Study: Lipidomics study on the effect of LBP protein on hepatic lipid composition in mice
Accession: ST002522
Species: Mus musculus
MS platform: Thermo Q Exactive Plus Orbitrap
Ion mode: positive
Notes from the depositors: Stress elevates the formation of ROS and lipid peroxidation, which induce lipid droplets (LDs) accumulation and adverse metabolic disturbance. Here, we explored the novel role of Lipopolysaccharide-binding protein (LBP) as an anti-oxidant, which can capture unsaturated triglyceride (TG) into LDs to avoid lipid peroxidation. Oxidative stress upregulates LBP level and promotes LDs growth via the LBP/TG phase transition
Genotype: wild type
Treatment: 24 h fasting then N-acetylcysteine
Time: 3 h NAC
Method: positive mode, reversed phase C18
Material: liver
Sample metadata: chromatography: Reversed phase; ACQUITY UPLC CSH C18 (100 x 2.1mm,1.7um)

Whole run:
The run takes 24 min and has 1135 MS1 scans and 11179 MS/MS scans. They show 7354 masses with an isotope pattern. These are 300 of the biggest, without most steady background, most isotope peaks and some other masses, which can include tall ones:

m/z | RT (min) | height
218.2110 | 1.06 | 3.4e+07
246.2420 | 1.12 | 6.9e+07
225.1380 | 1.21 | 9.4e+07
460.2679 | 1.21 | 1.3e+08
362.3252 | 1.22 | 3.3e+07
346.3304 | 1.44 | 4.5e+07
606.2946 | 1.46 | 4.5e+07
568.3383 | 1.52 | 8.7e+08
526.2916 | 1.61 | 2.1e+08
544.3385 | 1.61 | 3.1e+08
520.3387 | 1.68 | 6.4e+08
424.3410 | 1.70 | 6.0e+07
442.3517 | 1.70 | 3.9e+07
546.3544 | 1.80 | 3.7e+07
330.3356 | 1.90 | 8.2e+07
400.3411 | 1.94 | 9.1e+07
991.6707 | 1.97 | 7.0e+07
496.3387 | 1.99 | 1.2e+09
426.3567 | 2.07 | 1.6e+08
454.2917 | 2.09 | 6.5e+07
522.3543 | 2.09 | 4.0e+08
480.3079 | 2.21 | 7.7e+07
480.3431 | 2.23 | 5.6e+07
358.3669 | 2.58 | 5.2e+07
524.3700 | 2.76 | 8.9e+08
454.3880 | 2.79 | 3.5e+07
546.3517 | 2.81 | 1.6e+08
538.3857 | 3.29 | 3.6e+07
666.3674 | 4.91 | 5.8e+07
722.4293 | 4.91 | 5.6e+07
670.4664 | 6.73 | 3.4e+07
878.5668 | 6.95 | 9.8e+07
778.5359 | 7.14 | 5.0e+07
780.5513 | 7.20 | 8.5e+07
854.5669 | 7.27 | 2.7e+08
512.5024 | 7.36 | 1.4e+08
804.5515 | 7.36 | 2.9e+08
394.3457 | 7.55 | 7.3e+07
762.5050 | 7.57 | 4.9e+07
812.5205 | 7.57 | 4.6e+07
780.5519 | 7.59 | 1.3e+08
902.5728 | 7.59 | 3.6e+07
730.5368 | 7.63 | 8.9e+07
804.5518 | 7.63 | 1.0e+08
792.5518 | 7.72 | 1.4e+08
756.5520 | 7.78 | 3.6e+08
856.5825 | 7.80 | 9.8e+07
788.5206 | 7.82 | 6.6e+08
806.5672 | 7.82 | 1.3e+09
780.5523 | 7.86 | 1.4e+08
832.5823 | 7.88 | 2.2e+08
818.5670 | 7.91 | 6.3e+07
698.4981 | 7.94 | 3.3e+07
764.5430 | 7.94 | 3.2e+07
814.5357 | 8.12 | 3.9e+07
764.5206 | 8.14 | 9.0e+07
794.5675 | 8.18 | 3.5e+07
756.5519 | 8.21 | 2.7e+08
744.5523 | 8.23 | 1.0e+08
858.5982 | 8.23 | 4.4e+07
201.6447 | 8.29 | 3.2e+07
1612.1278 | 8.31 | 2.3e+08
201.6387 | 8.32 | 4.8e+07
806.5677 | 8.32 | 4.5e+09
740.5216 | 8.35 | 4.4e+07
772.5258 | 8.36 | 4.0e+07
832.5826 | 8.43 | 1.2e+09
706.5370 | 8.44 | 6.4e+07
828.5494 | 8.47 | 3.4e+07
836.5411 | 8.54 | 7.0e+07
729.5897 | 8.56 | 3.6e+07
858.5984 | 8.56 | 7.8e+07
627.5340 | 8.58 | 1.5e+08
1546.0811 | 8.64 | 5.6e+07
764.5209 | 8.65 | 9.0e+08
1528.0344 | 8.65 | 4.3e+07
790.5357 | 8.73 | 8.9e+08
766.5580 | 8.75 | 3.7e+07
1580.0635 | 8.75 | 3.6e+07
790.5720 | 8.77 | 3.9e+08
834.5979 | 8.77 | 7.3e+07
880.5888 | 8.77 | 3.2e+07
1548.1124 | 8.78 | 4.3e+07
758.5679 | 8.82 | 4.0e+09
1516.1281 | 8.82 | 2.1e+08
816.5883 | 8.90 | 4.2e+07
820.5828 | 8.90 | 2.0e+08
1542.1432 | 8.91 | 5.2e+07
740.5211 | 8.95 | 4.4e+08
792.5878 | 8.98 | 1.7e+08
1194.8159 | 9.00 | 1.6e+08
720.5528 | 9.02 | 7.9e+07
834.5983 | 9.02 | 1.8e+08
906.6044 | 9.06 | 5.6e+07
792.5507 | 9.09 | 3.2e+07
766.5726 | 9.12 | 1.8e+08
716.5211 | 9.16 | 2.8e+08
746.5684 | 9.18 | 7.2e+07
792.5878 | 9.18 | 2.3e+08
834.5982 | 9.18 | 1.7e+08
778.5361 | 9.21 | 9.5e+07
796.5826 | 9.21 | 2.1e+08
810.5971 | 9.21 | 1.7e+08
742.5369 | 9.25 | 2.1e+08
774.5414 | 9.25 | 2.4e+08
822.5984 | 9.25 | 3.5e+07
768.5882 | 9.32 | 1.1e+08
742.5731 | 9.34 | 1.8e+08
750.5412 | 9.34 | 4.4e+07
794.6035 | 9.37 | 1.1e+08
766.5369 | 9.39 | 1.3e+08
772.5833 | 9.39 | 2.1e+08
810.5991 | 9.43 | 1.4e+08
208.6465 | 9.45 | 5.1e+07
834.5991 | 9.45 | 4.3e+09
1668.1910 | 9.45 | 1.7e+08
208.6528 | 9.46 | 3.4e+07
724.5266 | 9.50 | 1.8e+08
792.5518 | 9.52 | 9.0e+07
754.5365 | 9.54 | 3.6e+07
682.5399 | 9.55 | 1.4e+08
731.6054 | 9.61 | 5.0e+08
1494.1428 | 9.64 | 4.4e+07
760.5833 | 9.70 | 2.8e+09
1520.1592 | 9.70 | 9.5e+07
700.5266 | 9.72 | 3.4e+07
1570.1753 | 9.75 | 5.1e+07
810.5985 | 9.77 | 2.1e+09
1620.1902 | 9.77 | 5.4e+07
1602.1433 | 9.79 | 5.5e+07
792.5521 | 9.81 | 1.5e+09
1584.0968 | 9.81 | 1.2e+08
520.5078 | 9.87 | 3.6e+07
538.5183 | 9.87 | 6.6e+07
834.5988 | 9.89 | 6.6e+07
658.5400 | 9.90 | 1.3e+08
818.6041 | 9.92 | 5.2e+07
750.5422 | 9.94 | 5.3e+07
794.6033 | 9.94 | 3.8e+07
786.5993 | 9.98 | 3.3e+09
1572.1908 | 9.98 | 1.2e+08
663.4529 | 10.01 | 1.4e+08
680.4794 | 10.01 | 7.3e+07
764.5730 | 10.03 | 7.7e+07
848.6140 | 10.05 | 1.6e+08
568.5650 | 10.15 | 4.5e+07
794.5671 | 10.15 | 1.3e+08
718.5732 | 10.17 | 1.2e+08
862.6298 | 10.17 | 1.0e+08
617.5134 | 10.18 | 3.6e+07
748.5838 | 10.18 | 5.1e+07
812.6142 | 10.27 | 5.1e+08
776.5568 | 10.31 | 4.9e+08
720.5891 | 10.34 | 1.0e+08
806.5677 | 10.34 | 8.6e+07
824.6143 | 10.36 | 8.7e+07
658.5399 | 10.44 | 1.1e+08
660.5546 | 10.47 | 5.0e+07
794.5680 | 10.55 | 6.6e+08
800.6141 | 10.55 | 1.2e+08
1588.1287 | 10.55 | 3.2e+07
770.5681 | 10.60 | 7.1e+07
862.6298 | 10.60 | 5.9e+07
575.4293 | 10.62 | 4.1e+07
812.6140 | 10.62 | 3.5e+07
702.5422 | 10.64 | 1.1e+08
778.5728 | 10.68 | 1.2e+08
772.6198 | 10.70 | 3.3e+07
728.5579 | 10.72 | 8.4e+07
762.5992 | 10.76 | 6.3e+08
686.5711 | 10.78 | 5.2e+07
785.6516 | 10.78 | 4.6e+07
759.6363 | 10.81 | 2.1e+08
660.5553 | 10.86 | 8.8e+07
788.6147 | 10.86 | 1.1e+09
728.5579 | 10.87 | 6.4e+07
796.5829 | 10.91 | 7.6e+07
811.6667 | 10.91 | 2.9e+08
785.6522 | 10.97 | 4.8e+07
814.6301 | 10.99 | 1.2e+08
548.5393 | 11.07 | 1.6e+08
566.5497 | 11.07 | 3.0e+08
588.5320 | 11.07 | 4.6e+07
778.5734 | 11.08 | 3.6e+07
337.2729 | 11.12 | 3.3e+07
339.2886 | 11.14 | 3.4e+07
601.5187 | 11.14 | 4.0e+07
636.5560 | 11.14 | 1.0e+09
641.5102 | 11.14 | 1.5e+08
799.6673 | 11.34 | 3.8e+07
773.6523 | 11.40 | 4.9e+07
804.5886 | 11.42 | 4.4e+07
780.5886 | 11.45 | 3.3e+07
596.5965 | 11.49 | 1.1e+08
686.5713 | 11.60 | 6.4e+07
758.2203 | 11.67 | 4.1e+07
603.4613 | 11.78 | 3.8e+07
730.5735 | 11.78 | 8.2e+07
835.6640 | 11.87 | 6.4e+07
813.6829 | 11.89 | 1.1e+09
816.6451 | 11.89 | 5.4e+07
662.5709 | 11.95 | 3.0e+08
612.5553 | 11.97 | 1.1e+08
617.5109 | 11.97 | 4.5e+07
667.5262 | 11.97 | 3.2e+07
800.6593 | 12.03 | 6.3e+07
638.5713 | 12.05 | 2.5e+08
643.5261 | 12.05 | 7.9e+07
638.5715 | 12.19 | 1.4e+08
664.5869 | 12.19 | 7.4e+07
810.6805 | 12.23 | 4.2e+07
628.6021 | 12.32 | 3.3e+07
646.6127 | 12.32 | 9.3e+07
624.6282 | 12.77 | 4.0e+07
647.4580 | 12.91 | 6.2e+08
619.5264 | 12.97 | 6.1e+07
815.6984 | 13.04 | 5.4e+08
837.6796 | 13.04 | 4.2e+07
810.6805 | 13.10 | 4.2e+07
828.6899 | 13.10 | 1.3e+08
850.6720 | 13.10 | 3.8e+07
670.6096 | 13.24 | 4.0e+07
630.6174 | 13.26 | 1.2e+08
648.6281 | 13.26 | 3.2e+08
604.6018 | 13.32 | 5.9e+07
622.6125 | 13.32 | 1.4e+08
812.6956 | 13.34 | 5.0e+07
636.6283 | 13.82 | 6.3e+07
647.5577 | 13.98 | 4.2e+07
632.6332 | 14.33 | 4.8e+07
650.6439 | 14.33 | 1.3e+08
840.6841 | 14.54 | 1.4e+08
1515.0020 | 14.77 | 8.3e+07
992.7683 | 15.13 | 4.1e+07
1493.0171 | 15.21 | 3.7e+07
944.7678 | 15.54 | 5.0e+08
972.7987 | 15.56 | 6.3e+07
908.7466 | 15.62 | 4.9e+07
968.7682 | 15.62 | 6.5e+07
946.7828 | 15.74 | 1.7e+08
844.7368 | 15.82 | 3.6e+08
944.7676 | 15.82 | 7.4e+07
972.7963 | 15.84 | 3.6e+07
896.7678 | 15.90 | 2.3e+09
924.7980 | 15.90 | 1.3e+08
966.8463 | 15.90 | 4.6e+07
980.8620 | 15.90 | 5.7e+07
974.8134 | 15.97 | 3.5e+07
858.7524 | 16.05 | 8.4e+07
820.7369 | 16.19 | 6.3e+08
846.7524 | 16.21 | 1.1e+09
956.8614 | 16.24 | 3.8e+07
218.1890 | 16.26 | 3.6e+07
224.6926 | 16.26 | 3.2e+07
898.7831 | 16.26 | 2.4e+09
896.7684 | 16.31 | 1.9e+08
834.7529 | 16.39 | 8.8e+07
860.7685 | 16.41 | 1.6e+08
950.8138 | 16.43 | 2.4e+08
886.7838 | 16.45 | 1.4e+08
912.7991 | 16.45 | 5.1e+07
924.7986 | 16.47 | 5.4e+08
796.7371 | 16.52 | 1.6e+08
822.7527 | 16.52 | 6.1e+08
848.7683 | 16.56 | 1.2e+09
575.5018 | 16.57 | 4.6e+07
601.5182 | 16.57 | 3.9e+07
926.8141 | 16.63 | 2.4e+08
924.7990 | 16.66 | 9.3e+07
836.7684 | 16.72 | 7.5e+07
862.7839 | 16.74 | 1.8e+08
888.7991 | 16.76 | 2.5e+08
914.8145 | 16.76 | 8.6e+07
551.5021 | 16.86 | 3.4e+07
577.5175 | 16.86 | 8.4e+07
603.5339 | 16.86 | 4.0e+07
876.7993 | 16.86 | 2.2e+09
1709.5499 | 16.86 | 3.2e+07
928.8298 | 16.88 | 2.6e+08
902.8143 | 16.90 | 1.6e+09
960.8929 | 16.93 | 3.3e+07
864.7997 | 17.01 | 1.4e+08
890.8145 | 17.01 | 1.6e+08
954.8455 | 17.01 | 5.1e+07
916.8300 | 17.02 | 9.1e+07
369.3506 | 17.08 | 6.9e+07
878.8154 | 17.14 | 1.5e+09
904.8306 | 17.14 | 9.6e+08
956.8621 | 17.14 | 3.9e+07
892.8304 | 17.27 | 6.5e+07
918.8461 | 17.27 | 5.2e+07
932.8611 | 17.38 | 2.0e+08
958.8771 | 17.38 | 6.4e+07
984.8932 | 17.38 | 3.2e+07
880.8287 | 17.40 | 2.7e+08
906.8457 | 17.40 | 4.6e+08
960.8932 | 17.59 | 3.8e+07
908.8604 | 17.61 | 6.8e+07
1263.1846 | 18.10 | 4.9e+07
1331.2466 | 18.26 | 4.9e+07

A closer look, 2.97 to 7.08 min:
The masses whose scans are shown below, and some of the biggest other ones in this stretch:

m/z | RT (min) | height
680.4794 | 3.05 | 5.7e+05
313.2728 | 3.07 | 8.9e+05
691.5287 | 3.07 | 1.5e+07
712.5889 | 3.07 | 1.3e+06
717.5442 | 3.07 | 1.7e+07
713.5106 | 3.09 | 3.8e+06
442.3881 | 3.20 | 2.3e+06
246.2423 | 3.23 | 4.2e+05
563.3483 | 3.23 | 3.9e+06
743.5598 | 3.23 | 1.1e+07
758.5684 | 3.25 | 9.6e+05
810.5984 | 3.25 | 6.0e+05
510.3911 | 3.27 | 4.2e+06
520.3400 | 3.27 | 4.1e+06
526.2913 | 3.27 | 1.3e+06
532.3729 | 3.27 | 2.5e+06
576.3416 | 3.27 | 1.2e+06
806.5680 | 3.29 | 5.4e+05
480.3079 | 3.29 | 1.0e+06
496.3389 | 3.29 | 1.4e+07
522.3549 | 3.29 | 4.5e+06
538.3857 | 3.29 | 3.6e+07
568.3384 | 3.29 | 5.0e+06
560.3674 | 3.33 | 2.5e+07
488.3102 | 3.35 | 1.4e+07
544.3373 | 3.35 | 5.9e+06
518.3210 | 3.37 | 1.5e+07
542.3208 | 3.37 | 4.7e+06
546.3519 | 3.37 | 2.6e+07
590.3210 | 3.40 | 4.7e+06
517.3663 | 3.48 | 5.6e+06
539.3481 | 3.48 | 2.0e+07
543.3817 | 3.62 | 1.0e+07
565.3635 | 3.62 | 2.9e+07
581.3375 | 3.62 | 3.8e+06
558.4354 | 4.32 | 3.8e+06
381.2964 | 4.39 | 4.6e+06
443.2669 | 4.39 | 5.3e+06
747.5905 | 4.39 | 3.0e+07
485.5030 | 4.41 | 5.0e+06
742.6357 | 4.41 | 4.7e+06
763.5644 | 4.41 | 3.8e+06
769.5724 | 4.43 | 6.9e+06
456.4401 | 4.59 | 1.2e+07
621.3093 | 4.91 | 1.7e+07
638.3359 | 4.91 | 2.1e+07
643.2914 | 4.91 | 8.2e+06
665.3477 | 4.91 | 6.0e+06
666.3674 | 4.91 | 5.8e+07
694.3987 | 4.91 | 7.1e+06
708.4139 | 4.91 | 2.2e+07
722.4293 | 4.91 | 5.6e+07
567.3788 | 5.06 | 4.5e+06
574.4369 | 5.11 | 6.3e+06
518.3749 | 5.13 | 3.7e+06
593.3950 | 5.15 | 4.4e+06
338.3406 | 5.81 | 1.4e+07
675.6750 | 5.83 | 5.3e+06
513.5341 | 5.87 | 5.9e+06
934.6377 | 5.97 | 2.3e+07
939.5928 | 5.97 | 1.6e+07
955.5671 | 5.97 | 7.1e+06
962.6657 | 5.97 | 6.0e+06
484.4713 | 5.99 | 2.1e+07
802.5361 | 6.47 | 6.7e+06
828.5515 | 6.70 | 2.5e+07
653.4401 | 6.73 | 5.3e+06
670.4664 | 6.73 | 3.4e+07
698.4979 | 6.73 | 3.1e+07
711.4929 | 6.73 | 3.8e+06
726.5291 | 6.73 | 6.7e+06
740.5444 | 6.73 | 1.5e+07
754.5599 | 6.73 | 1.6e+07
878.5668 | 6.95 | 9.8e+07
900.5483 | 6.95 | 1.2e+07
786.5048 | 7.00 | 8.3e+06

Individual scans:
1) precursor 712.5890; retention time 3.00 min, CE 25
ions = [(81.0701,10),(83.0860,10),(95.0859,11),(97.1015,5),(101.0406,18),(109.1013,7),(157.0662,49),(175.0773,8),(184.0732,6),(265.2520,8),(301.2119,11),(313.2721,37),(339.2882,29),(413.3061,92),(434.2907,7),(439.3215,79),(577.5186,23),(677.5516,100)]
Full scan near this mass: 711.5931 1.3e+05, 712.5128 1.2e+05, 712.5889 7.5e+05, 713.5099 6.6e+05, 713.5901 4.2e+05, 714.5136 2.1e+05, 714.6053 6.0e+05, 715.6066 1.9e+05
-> Level 3: DG 18:1_24:6 | C45H74O5 | [M+NH4]+.
Annotated peaks:
677.5516: C45H73O4+
577.5186: C37H69O4+
439.3215: C29H43O3+
434.2907: C25H40NO5+
413.3061: C27H41O3+
265.2520: C18H33O+
109.1013: C8H13+
97.1015: C7H13+
95.0859: C7H11+
83.0860: C6H11+
81.0701: C6H9+

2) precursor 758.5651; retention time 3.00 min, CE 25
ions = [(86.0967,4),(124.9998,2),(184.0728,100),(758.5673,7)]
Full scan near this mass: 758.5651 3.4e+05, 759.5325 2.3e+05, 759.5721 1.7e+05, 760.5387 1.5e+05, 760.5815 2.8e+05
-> Lipid PC 34:2 (C42H80NO8P, [M+H]+); chains and positions are not fixed.
Annotated peaks:
758.5673: C42H81NO8P+ (precursor)
184.0728: C5H15NO4P+
86.0967: C5H12N+

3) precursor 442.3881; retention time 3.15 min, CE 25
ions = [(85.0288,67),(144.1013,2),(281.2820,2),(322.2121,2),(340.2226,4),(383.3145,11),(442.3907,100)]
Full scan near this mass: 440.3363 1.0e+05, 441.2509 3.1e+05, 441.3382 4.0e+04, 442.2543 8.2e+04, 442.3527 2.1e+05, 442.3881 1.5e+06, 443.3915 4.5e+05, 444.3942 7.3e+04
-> [M+H]+ of CAR 19:0, C26H51NO4 (rule-based lipid annotation). Branching and the place of the chain on the backbone are not determined.
Annotated peaks:
442.3907: C26H52NO4+ (precursor)
383.3145: C23H43O4+
85.0288: C4H5O2+

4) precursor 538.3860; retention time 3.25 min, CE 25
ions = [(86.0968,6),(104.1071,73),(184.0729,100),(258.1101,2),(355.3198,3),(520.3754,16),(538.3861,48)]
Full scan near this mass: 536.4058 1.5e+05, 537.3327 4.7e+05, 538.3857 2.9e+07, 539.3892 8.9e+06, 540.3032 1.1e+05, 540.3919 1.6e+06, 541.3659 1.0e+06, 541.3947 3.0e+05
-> Fragments are those of a lysophosphatidylcholine. Mass fits LPC 19:0, C27H56NO7P, as [M+H]+.
Annotated peaks:
538.3861: C27H57NO7P+ (precursor)
520.3754: C27H55NO6P+
184.0729: C5H15NO4P+
104.1071: C5H14NO+
86.0968: C5H12N+

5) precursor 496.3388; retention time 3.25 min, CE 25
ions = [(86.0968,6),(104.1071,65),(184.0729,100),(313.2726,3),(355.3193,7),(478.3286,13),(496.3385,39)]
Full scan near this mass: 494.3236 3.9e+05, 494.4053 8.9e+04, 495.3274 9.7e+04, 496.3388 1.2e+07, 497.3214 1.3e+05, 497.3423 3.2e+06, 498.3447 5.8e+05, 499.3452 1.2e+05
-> Ion formula C24H51NO7P+; adduct and structure open. Class: Glycerophospholipids.
Annotated peaks:
496.3385: C24H51NO7P+ (precursor)
478.3286: C24H49NO6P+
184.0729: C5H15NO4P+
104.1071: C5H14NO+
86.0968: C5H12N+

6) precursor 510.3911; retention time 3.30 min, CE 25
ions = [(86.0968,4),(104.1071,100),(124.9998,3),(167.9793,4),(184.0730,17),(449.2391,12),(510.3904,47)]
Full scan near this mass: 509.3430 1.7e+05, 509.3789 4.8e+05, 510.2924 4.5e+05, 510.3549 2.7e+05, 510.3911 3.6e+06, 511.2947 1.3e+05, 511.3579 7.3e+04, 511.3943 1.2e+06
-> A weak lead: LPC O-18:0, C26H56NO6P, [M+H]+.
Annotated peaks:
510.3904: C26H57NO6P+ (precursor)
184.0730: C5H15NO4P+
104.1071: C5H14NO+
86.0968: C5H12N+

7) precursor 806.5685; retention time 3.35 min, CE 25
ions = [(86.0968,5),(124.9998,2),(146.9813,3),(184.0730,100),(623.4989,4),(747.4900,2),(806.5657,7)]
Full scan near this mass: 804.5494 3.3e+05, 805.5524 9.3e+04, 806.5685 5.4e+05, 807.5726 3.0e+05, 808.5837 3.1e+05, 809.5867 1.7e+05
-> C46H81NO8P+; most likely C46H80NO8P as [M+H]+. No structure assigned. Class: Glycerophospholipids.
Annotated peaks:
806.5657: C46H81NO8P+ (precursor)
184.0730: C5H15NO4P+
86.0968: C5H12N+

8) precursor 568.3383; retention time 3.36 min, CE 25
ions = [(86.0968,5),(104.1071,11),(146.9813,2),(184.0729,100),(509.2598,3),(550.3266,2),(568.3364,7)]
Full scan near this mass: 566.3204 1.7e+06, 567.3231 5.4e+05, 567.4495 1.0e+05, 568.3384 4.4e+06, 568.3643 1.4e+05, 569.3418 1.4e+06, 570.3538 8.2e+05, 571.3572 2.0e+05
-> Probably LPC 22:6, C30H50NO7P, as [M+H]+.
Annotated peaks:
568.3364: C30H51NO7P+ (precursor)
184.0729: C5H15NO4P+
104.1071: C5H14NO+
86.0968: C5H12N+

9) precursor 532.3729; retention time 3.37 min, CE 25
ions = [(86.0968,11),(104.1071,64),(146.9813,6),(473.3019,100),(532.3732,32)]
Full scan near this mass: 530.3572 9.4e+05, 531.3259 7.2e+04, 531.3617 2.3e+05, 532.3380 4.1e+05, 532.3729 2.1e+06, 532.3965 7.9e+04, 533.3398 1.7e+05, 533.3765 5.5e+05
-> Comes out with scan 6, and the two masses fit one molecule, C26H56NO6P, as [M+H]+ there and [M+Na]+ here. Probably LPC O-18:0, C26H56NO6P, as [M+Na]+.
Annotated peaks:
532.3732: C26H56NNaO6P+ (precursor)
473.3019: C23H47NaO6P+
146.9813: C2H5NaO4P+
104.1071: C5H14NO+
86.0968: C5H12N+

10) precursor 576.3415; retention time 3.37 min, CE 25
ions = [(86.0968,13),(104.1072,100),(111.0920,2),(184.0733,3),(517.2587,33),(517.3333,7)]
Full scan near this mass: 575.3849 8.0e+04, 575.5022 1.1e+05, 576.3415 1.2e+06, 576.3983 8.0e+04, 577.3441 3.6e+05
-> Comes out with scan 4, and together they fit one molecule, C27H56NO7P, as [M+H]+ there and [M+K]+ here. Without that clue: [M+K]+ of C27H56NO7P; a weak lead is CCCCCCCCCCCCCCCCCC(=O)OCC(O)COP(=O)([O-])OCCC[N+](C)(C)C or something close to it. Class: Glycerophospholipids. Another ion of the same compound would help confirm this.
Annotated peaks:
104.1072: C5H14NO+
86.0968: C5H12N+

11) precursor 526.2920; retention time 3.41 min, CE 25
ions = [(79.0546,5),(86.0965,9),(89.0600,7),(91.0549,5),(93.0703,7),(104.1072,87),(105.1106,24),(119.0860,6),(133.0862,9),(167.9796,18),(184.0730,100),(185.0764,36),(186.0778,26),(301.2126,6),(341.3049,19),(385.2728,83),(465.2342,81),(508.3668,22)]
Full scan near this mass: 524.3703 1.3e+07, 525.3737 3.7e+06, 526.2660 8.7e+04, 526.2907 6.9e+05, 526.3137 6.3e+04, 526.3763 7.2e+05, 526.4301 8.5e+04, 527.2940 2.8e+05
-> Ion formula probably C27H45NO7P+. The spectrum may be mixed.

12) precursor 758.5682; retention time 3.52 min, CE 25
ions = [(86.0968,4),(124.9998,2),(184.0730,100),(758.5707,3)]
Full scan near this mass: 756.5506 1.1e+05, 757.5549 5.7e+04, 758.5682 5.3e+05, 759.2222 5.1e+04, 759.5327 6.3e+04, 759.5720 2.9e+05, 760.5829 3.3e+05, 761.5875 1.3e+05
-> Lipid PC 34:2 (C42H80NO8P, [M+H]+); chains and positions are not fixed.
Annotated peaks:
758.5707: C42H81NO8P+ (precursor)
184.0730: C5H15NO4P+
86.0968: C5H12N+

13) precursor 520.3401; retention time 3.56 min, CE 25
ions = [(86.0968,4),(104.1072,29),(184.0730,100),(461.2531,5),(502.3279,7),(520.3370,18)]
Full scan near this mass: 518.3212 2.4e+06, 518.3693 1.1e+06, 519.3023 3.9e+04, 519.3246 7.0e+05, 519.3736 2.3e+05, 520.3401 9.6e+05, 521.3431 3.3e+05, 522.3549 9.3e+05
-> LPC 18:2, C26H50NO7P, [M+H]+; lysophosphatidylcholine by its class-specific fragments.
Annotated peaks:
520.3370: C26H51NO7P+ (precursor)
502.3279: C26H49NO6P+
184.0730: C5H15NO4P+
104.1072: C5H14NO+
86.0968: C5H12N+

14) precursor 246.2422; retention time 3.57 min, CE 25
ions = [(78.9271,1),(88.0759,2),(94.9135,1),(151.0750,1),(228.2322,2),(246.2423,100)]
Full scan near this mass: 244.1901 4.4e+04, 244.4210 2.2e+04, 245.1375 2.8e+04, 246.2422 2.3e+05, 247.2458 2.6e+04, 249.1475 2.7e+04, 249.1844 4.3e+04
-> Ion formula C14H32NO2+; adduct and structure open.
Annotated peaks:
246.2423: C14H32NO2+ (precursor)
228.2322: C14H30NO+
88.0759: C4H10NO+

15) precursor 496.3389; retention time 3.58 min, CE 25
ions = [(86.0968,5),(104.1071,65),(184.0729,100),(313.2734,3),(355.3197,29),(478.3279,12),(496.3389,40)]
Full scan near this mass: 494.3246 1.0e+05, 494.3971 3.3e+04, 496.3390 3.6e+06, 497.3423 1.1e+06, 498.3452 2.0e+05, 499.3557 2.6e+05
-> Ion formula C24H51NO7P+; adduct and structure open. Class: Glycerophospholipids.
Annotated peaks:
496.3389: C24H51NO7P+ (precursor)
478.3279: C24H49NO6P+
355.3197: C22H43O3+
184.0729: C5H15NO4P+
104.1071: C5H14NO+
86.0968: C5H12N+

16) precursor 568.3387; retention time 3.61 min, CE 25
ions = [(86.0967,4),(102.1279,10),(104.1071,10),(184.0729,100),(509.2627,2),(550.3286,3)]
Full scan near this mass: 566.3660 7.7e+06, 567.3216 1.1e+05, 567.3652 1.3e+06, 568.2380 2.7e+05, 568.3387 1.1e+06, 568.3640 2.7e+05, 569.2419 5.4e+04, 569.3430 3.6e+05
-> Lipid: LPC 22:6 (C30H50NO7P, [M+H]+).
Annotated peaks:
184.0729: C5H15NO4P+
104.1071: C5H14NO+
102.1279: C6H16N+
86.0967: C5H12N+

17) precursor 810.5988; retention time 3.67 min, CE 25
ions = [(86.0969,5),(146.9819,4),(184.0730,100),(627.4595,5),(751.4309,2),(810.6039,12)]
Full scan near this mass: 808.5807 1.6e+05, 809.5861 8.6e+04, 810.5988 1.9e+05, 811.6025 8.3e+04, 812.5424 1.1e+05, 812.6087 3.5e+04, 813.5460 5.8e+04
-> C46H85NO8P+; most likely C46H84NO8P as [M+H]+. No structure assigned. Class: Glycerophospholipids.
Annotated peaks:
810.6039: C46H85NO8P+ (precursor)
184.0730: C5H15NO4P+
86.0969: C5H12N+

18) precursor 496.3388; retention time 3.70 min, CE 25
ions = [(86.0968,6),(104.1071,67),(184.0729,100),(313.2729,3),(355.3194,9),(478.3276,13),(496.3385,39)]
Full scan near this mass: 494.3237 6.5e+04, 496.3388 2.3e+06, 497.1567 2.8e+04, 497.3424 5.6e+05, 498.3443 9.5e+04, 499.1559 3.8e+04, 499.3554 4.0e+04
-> Ion formula C24H51NO7P+; adduct and structure open. Class: Glycerophospholipids.
Annotated peaks:
496.3385: C24H51NO7P+ (precursor)
184.0729: C5H15NO4P+
104.1071: C5H14NO+
86.0968: C5H12N+

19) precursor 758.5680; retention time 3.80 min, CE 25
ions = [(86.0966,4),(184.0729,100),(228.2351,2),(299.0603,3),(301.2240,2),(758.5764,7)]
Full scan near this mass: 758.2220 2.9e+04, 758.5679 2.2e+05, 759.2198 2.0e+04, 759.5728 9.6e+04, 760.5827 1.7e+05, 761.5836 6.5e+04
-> Fragments are those of a phosphatidylcholine. Mass fits PC 34:2, C42H80NO8P, as [M+H]+.
Annotated peaks:
758.5764: C42H81NO8P+ (precursor)
184.0729: C5H15NO4P+

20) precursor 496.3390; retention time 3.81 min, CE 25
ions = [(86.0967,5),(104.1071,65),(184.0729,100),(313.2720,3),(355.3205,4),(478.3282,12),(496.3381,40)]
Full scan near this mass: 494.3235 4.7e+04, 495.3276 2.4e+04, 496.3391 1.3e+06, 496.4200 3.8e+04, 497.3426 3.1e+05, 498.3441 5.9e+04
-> Lipid: LPC 16:0 (C24H50NO7P, [M+H]+). The spectrum gives chain length, not branching or attachment site.
Annotated peaks:
496.3381: C24H51NO7P+ (precursor)
478.3282: C24H49NO6P+
184.0729: C5H15NO4P+
104.1071: C5H14NO+
86.0967: C5H12N+

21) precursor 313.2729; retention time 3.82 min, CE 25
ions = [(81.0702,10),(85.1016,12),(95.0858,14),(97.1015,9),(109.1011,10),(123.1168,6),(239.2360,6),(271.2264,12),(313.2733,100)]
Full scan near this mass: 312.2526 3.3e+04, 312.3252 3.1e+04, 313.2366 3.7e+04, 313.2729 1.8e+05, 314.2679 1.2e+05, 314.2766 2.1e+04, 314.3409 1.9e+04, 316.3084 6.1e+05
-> Ion formula C19H37O3+; adduct and structure open. Class: Glycerolipids. May be an in-source fragment.
Annotated peaks:
313.2733: C19H37O3+ (precursor)
271.2264: C16H31O3+
123.1168: C9H15+
109.1011: C8H13+
97.1015: C7H13+
95.0858: C7H11+
85.1016: C6H13+
81.0702: C6H9+

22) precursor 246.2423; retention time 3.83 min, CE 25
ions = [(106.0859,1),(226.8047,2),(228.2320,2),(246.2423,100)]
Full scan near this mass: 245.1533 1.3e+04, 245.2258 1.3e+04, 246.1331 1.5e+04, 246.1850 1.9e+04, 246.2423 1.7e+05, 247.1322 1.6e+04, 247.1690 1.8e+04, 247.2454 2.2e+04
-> Ion formula C14H32NO2+; adduct and structure open.
Annotated peaks:
246.2423: C14H32NO2+ (precursor)
228.2320: C14H30NO+
106.0859: C4H12NO2+
Candidates for C14H28O2 [M+NH4]+, with the chance of each:
Myristic acid, CCCCCCCCCCCCCC(=O)O: 0.27
not listed: 0.73

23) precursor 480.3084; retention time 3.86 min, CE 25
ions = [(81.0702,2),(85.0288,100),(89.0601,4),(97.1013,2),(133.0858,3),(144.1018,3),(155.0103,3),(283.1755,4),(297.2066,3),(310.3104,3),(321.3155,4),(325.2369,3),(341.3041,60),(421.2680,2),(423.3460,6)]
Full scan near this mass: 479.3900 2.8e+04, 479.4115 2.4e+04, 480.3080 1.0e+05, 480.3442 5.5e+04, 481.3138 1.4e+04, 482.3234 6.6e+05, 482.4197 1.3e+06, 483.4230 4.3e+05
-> Ranked ion formulas (unconfirmed): C23H47NO7P+, score 0.58. Top candidate: [M+H]+ of C23H46NO7P. If C23H47NO7P+: assigned product ions: 341.3041 C21H41O3+, 89.0601 C4H9O2+, 85.0288 C4H5O2+.

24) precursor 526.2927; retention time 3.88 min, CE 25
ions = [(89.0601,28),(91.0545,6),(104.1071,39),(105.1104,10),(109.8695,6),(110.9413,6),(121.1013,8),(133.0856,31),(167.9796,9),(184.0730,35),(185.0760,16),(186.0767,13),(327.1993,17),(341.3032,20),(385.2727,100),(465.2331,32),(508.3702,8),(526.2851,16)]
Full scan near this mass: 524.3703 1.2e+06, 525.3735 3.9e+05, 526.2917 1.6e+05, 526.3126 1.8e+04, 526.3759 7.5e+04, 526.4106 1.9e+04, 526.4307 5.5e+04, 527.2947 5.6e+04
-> Ion formula probably C27H45NO7P+. The spectrum may be mixed.

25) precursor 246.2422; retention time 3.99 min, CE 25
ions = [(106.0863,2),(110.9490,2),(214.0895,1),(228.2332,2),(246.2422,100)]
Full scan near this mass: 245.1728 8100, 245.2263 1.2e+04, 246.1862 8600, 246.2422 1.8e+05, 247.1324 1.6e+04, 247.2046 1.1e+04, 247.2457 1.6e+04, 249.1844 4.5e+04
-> Ion formula C14H32NO2+; adduct and structure open.
Annotated peaks:
246.2422: C14H32NO2+ (precursor)
228.2332: C14H30NO+
106.0863: C4H12NO2+
Candidates for C14H28O2 [M+NH4]+, with the chance of each:
Myristic acid, CCCCCCCCCCCCCC(=O)O: 0.27
not listed: 0.73

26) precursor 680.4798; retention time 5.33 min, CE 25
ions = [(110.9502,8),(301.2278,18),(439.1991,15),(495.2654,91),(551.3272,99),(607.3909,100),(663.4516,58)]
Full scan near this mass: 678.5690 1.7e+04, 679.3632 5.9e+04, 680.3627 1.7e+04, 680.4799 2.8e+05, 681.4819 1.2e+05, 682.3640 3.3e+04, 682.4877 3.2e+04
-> Likely Tris(2,4-di-tert-butylphenyl)phosphate, CC(C)(C)c1ccc(OP(=O)(Oc2ccc(C(C)(C)C)cc2C(C)(C)C)Oc2ccc(C(C)(C)C)cc2C(C)(C)C)c(C(C)(C)C)c1 or a close isomer (C42H63O4P, [M+NH4]+). Class: Organic phosphoric acids and derivatives.
Annotated peaks:
607.3909: C38H56O4P+
551.3272: C34H48O4P+
495.2654: C30H40O4P+
Candidates for C42H63O4P [M+NH4]+, with the chance of each:
Tris(2,4-di-tert-butylphenyl)phosphate, CC(C)(C)c1ccc(OP(=O)(Oc2ccc(C(C)(C)C)cc2C(C)(C)C)Oc2ccc(C(C)(C)C)cc2C(C)(C)C)c(C(C)(C)C)c1: 0.36
tris(3,5-ditert-butylphenyl) phosphate, CC(C)(C)c1cc(OP(=O)(Oc2cc(C(C)(C)C)cc(C(C)(C)C)c2)Oc2cc(C(C)(C)C)cc(C(C)(C)C)c2)cc(C(C)(C)C)c1: 0.04
not listed: 0.60

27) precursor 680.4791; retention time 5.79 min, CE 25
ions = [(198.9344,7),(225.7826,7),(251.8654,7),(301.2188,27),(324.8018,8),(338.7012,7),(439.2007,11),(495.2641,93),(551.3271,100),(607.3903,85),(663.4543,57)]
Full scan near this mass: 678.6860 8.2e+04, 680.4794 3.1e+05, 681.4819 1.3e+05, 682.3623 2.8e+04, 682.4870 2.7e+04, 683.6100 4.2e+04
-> Ion formula C42H67NO4P+; adduct and structure open. Another ion of the same compound would help confirm this.
Annotated peaks:
663.4543: C42H64O4P+
607.3903: C38H56O4P+
551.3271: C34H48O4P+

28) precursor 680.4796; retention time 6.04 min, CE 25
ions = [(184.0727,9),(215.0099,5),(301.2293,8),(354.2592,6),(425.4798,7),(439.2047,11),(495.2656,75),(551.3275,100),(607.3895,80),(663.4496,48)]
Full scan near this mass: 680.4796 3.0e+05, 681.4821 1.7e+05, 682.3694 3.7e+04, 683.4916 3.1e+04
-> Likely Tris(2,4-di-tert-butylphenyl)phosphate, CC(C)(C)c1ccc(OP(=O)(Oc2ccc(C(C)(C)C)cc2C(C)(C)C)Oc2ccc(C(C)(C)C)cc2C(C)(C)C)c(C(C)(C)C)c1 or a close isomer (C42H63O4P, [M+NH4]+). Class: Organic phosphoric acids and derivatives.
Annotated peaks:
607.3895: C38H56O4P+
551.3275: C34H48O4P+
495.2656: C30H40O4P+
439.2047: C26H32O4P+
184.0727: C5H15NO4P+
Candidates for C42H63O4P [M+NH4]+, with the chance of each:
Tris(2,4-di-tert-butylphenyl)phosphate, CC(C)(C)c1ccc(OP(=O)(Oc2ccc(C(C)(C)C)cc2C(C)(C)C)Oc2ccc(C(C)(C)C)cc2C(C)(C)C)c(C(C)(C)C)c1: 0.35
tris(3,5-ditert-butylphenyl) phosphate, CC(C)(C)c1cc(OP(=O)(Oc2cc(C(C)(C)C)cc(C(C)(C)C)c2)Oc2cc(C(C)(C)C)cc(C(C)(C)C)c2)cc(C(C)(C)C)c1: 0.04
not listed: 0.61

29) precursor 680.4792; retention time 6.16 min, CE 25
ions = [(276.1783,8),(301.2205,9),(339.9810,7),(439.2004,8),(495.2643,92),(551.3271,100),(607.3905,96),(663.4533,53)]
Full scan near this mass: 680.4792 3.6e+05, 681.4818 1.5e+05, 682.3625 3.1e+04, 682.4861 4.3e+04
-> Likely Tris(2,4-di-tert-butylphenyl)phosphate, CC(C)(C)c1ccc(OP(=O)(Oc2ccc(C(C)(C)C)cc2C(C)(C)C)Oc2ccc(C(C)(C)C)cc2C(C)(C)C)c(C(C)(C)C)c1 or a close isomer (C42H63O4P, [M+NH4]+). Class: Organic phosphoric acids and derivatives.
Annotated peaks:
663.4533: C42H64O4P+
607.3905: C38H56O4P+
551.3271: C34H48O4P+
Candidates for C42H63O4P [M+NH4]+, with the chance of each:
Tris(2,4-di-tert-butylphenyl)phosphate, CC(C)(C)c1ccc(OP(=O)(Oc2ccc(C(C)(C)C)cc2C(C)(C)C)Oc2ccc(C(C)(C)C)cc2C(C)(C)C)c(C(C)(C)C)c1: 0.36
tris(3,5-ditert-butylphenyl) phosphate, CC(C)(C)c1cc(OP(=O)(Oc2cc(C(C)(C)C)cc(C(C)(C)C)c2)Oc2cc(C(C)(C)C)cc(C(C)(C)C)c2)cc(C(C)(C)C)c1: 0.04
not listed: 0.60

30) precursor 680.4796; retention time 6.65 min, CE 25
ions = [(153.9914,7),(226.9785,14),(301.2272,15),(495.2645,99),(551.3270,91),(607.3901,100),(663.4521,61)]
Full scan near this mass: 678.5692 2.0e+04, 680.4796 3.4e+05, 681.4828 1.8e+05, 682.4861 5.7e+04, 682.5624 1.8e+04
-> Likely Tris(2,4-di-tert-butylphenyl)phosphate, CC(C)(C)c1ccc(OP(=O)(Oc2ccc(C(C)(C)C)cc2C(C)(C)C)Oc2ccc(C(C)(C)C)cc2C(C)(C)C)c(C(C)(C)C)c1 or a close isomer (C42H63O4P, [M+NH4]+). Class: Organic phosphoric acids and derivatives.
Annotated peaks:
663.4521: C42H64O4P+
607.3901: C38H56O4P+
551.3270: C34H48O4P+
495.2645: C30H40O4P+
Candidates for C42H63O4P [M+NH4]+, with the chance of each:
Tris(2,4-di-tert-butylphenyl)phosphate, CC(C)(C)c1ccc(OP(=O)(Oc2ccc(C(C)(C)C)cc2C(C)(C)C)Oc2ccc(C(C)(C)C)cc2C(C)(C)C)c(C(C)(C)C)c1: 0.35
tris(3,5-ditert-butylphenyl) phosphate, CC(C)(C)c1cc(OP(=O)(Oc2cc(C(C)(C)C)cc(C(C)(C)C)c2)Oc2cc(C(C)(C)C)cc(C(C)(C)C)c2)cc(C(C)(C)C)c1: 0.04
not listed: 0.61

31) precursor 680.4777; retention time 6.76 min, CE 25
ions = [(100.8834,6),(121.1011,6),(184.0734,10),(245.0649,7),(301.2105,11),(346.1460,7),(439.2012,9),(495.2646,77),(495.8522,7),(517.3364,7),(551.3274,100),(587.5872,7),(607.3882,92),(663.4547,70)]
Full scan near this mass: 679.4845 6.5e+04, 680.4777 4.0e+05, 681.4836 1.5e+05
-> Likely Tris(2,4-di-tert-butylphenyl)phosphate, CC(C)(C)c1ccc(OP(=O)(Oc2ccc(C(C)(C)C)cc2C(C)(C)C)Oc2ccc(C(C)(C)C)cc2C(C)(C)C)c(C(C)(C)C)c1 or a close isomer (C42H63O4P, [M+NH4]+).
Annotated peaks:
663.4547: C42H64O4P+
551.3274: C34H48O4P+
495.2646: C30H40O4P+
184.0734: C5H15NO4P+
121.1011: C9H13+
Candidates for C42H63O4P [M+NH4]+, with the chance of each:
Tris(2,4-di-tert-butylphenyl)phosphate, CC(C)(C)c1ccc(OP(=O)(Oc2ccc(C(C)(C)C)cc2C(C)(C)C)Oc2ccc(C(C)(C)C)cc2C(C)(C)C)c(C(C)(C)C)c1: 0.35
tris(3,5-ditert-butylphenyl) phosphate, CC(C)(C)c1cc(OP(=O)(Oc2cc(C(C)(C)C)cc(C(C)(C)C)c2)Oc2cc(C(C)(C)C)cc(C(C)(C)C)c2)cc(C(C)(C)C)c1: 0.04
not listed: 0.61

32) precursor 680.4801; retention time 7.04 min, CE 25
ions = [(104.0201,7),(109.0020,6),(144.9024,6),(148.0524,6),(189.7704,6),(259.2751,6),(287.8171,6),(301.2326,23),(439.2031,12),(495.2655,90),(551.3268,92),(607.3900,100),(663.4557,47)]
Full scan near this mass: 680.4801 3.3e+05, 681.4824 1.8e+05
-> Likely Tris(2,4-di-tert-butylphenyl)phosphate, CC(C)(C)c1ccc(OP(=O)(Oc2ccc(C(C)(C)C)cc2C(C)(C)C)Oc2ccc(C(C)(C)C)cc2C(C)(C)C)c(C(C)(C)C)c1 or a close isomer (C42H63O4P, [M+NH4]+). Class: Organic phosphoric acids and derivatives.
Annotated peaks:
663.4557: C42H64O4P+
607.3900: C38H56O4P+
495.2655: C30H40O4P+
439.2031: C26H32O4P+
Candidates for C42H63O4P [M+NH4]+, with the chance of each:
Tris(2,4-di-tert-butylphenyl)phosphate, CC(C)(C)c1ccc(OP(=O)(Oc2ccc(C(C)(C)C)cc2C(C)(C)C)Oc2ccc(C(C)(C)C)cc2C(C)(C)C)c(C(C)(C)C)c1: 0.35
tris(3,5-ditert-butylphenyl) phosphate, CC(C)(C)c1cc(OP(=O)(Oc2cc(C(C)(C)C)cc(C(C)(C)C)c2)Oc2cc(C(C)(C)C)cc(C(C)(C)C)c2)cc(C(C)(C)C)c1: 0.04
not listed: 0.61

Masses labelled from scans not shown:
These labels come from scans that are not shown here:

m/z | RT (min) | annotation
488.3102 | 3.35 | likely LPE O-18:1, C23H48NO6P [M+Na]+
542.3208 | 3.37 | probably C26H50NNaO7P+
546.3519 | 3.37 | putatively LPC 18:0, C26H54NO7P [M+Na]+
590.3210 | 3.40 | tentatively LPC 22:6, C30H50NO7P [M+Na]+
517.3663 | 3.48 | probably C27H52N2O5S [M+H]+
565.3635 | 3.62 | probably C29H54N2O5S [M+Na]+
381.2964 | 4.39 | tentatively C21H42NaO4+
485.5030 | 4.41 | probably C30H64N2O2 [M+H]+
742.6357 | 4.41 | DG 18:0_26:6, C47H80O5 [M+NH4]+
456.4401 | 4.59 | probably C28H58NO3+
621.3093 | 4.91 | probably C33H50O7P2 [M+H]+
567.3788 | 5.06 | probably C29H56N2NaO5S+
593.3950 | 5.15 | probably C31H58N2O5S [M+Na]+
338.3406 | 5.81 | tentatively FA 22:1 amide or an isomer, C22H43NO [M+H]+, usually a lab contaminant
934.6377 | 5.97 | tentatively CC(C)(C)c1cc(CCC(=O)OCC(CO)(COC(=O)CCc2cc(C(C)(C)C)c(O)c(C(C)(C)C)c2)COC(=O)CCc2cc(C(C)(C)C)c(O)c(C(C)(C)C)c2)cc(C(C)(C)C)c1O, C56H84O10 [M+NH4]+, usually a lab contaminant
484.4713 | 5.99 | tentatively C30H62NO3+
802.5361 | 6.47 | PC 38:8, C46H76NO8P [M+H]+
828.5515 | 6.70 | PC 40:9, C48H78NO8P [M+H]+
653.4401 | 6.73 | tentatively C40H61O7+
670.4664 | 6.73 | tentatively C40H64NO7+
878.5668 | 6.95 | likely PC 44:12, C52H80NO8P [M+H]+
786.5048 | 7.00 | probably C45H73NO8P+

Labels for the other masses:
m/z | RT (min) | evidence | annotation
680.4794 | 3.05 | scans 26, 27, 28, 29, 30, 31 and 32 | likely Tris(2,4-di-tert-butylphenyl)phosphate or an isomer, C42H63O4P [M+NH4]+, usually a lab contaminant
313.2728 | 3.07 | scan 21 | C19H37O3+
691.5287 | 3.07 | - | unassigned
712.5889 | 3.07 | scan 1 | DG 18:1_24:6, C45H74O5 [M+NH4]+
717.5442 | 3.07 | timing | probably [M+Na]+ of the molecule that gives 712.5889 (DG 18:1_24:6)
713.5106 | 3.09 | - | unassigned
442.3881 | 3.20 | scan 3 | CAR 19:0, C26H51NO4 [M+H]+
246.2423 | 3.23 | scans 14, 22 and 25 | C14H32NO2+
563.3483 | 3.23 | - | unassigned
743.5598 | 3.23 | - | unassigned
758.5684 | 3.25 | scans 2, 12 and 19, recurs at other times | PC 34:2, C42H80NO8P [M+H]+ (perhaps background, or a peak's tail)
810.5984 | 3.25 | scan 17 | probably C46H84NO8P [M+H]+
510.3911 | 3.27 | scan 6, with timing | probably [M+H]+ of the molecule that gives 532.3729 (likely LPC O-18:0)
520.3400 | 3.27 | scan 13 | LPC 18:2, C26H50NO7P [M+H]+
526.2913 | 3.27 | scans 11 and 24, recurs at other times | tentatively C27H45NO7P+ (the spectrum may be mixed) (perhaps background, or a peak's tail)
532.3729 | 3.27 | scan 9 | likely LPC O-18:0, C26H56NO6P [M+Na]+
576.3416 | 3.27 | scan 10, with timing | tentatively CCCCCCCCCCCCCCCCCC(=O)OCC(O)COP(=O)([O-])OCCC[N+](C)(C)C or an isomer, C27H56NO7P [M+K]+, though it may just be [M+K]+ of the molecule that gives 538.3857 (LPC 19:0)
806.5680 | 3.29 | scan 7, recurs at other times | probably C46H80NO8P [M+H]+ (perhaps background, or a peak's tail)
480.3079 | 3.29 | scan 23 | unassigned
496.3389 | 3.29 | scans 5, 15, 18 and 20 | LPC 16:0, C24H50NO7P [M+H]+
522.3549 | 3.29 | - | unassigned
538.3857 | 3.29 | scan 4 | LPC 19:0, C27H56NO7P [M+H]+
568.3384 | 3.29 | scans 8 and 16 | likely LPC 22:6, C30H50NO7P [M+H]+
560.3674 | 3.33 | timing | probably [M+Na]+ of the molecule that gives 538.3857 (LPC 19:0)
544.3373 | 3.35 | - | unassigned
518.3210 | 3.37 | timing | probably [M+Na]+ of the molecule that gives 496.3389 (LPC 16:0)
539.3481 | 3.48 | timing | probably [M+Na]+ of the molecule that gives 517.3663 (C27H52N2O5S)
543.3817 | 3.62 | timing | probably [M+H]+ of the molecule that gives 565.3635 (C29H54N2O5S)
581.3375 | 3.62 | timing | probably [M+K]+ of the molecule that gives 565.3635 (C29H54N2O5S)
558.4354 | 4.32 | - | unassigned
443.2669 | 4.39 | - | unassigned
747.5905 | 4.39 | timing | probably [M+Na]+ of the molecule that gives 742.6357 (DG 18:0_26:6)
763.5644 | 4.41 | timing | probably [M+K]+ of the molecule that gives 742.6357 (DG 18:0_26:6)
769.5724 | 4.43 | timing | probably [M+2Na-H]+ of the molecule that gives 742.6357 (DG 18:0_26:6)
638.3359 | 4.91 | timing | probably [M+NH4]+ of the molecule that gives 621.3093 (C33H50O7P2)
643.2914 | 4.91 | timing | probably [M+Na]+ of the molecule that gives 621.3093 (C33H50O7P2)
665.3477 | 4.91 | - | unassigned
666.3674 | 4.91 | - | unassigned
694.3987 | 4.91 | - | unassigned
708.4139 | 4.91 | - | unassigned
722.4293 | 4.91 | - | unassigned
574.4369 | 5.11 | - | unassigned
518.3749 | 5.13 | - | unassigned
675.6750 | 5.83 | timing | probably [2M+H]+ of the molecule that gives 338.3406 (tentatively FA 22:1 amide or an isomer), usually a lab contaminant
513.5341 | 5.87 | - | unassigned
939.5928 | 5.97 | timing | probably [M+Na]+ of the molecule that gives 934.6377 (C56H84O10), usually a lab contaminant
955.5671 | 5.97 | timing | probably [M+K]+ of the molecule that gives 934.6377 (C56H84O10), usually a lab contaminant
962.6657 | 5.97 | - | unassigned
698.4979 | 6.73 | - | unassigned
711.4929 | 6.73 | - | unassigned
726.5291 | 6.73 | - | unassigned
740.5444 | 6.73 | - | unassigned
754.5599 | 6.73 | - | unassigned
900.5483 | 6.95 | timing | probably [M+Na]+ of the molecule that gives 878.5668 (likely PC 44:12)

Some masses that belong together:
- At 3.07 min, 2 masses probably come from one molecule, DG 18:1_24:6 (C45H74O5): 712.5889 [M+NH4]+ and 717.5442 [M+Na]+.
- At 3.27 min, 2 masses probably come from one molecule, likely LPC O-18:0 (C26H56NO6P): 532.3729 [M+Na]+ and 510.3911 [M+H]+.
- At 3.29 min, 2 masses probably come from one molecule, LPC 19:0 (C27H56NO7P): 538.3857 [M+H]+ and 560.3674 [M+Na]+.
- At 3.29 min, 2 masses probably come from one molecule, LPC 16:0 (C24H50NO7P): 496.3389 [M+H]+ and 518.3210 [M+Na]+.
- At 3.48 min, 2 masses probably come from one molecule, C27H52N2O5S: 517.3663 [M+H]+ and 539.3481 [M+Na]+.
- At 3.62 min, 3 masses probably come from one molecule, C29H54N2O5S: 565.3635 [M+Na]+, 543.3817 [M+H]+ and 581.3375 [M+K]+.
- At 4.41 min, 4 masses probably come from one molecule, DG 18:0_26:6 (C47H80O5): 742.6357 [M+NH4]+, 747.5905 [M+Na]+, 763.5644 [M+K]+ and 769.5724 [M+2Na-H]+.
- At 4.91 min, 3 masses probably come from one molecule, C33H50O7P2: 621.3093 [M+H]+, 643.2914 [M+Na]+ and 638.3359 [M+NH4]+.
- At 5.81 min, 2 masses probably come from one molecule, tentatively FA 22:1 amide or an isomer (C22H43NO), usually a lab contaminant: 338.3406 [M+H]+ and 675.6750 [2M+H]+.
- At 5.97 min, 3 masses probably come from one molecule, tentatively CC(C)(C)c1cc(CCC(=O)OCC(CO)(COC(=O)CCc2cc(C(C)(C)C)c(O)c(C(C)(C)C)c2)COC(=O)CCc2cc(C(C)(C)C)c(O)c(C(C)(C)C)c2)cc(C(C)(C)C)c1O (C56H84O10), usually a lab contaminant: 934.6377 [M+NH4]+, 939.5928 [M+Na]+ and 955.5671 [M+K]+.
- At 6.95 min, 2 masses probably come from one molecule, likely PC 44:12 (C52H80NO8P): 878.5668 [M+H]+ and 900.5483 [M+Na]+.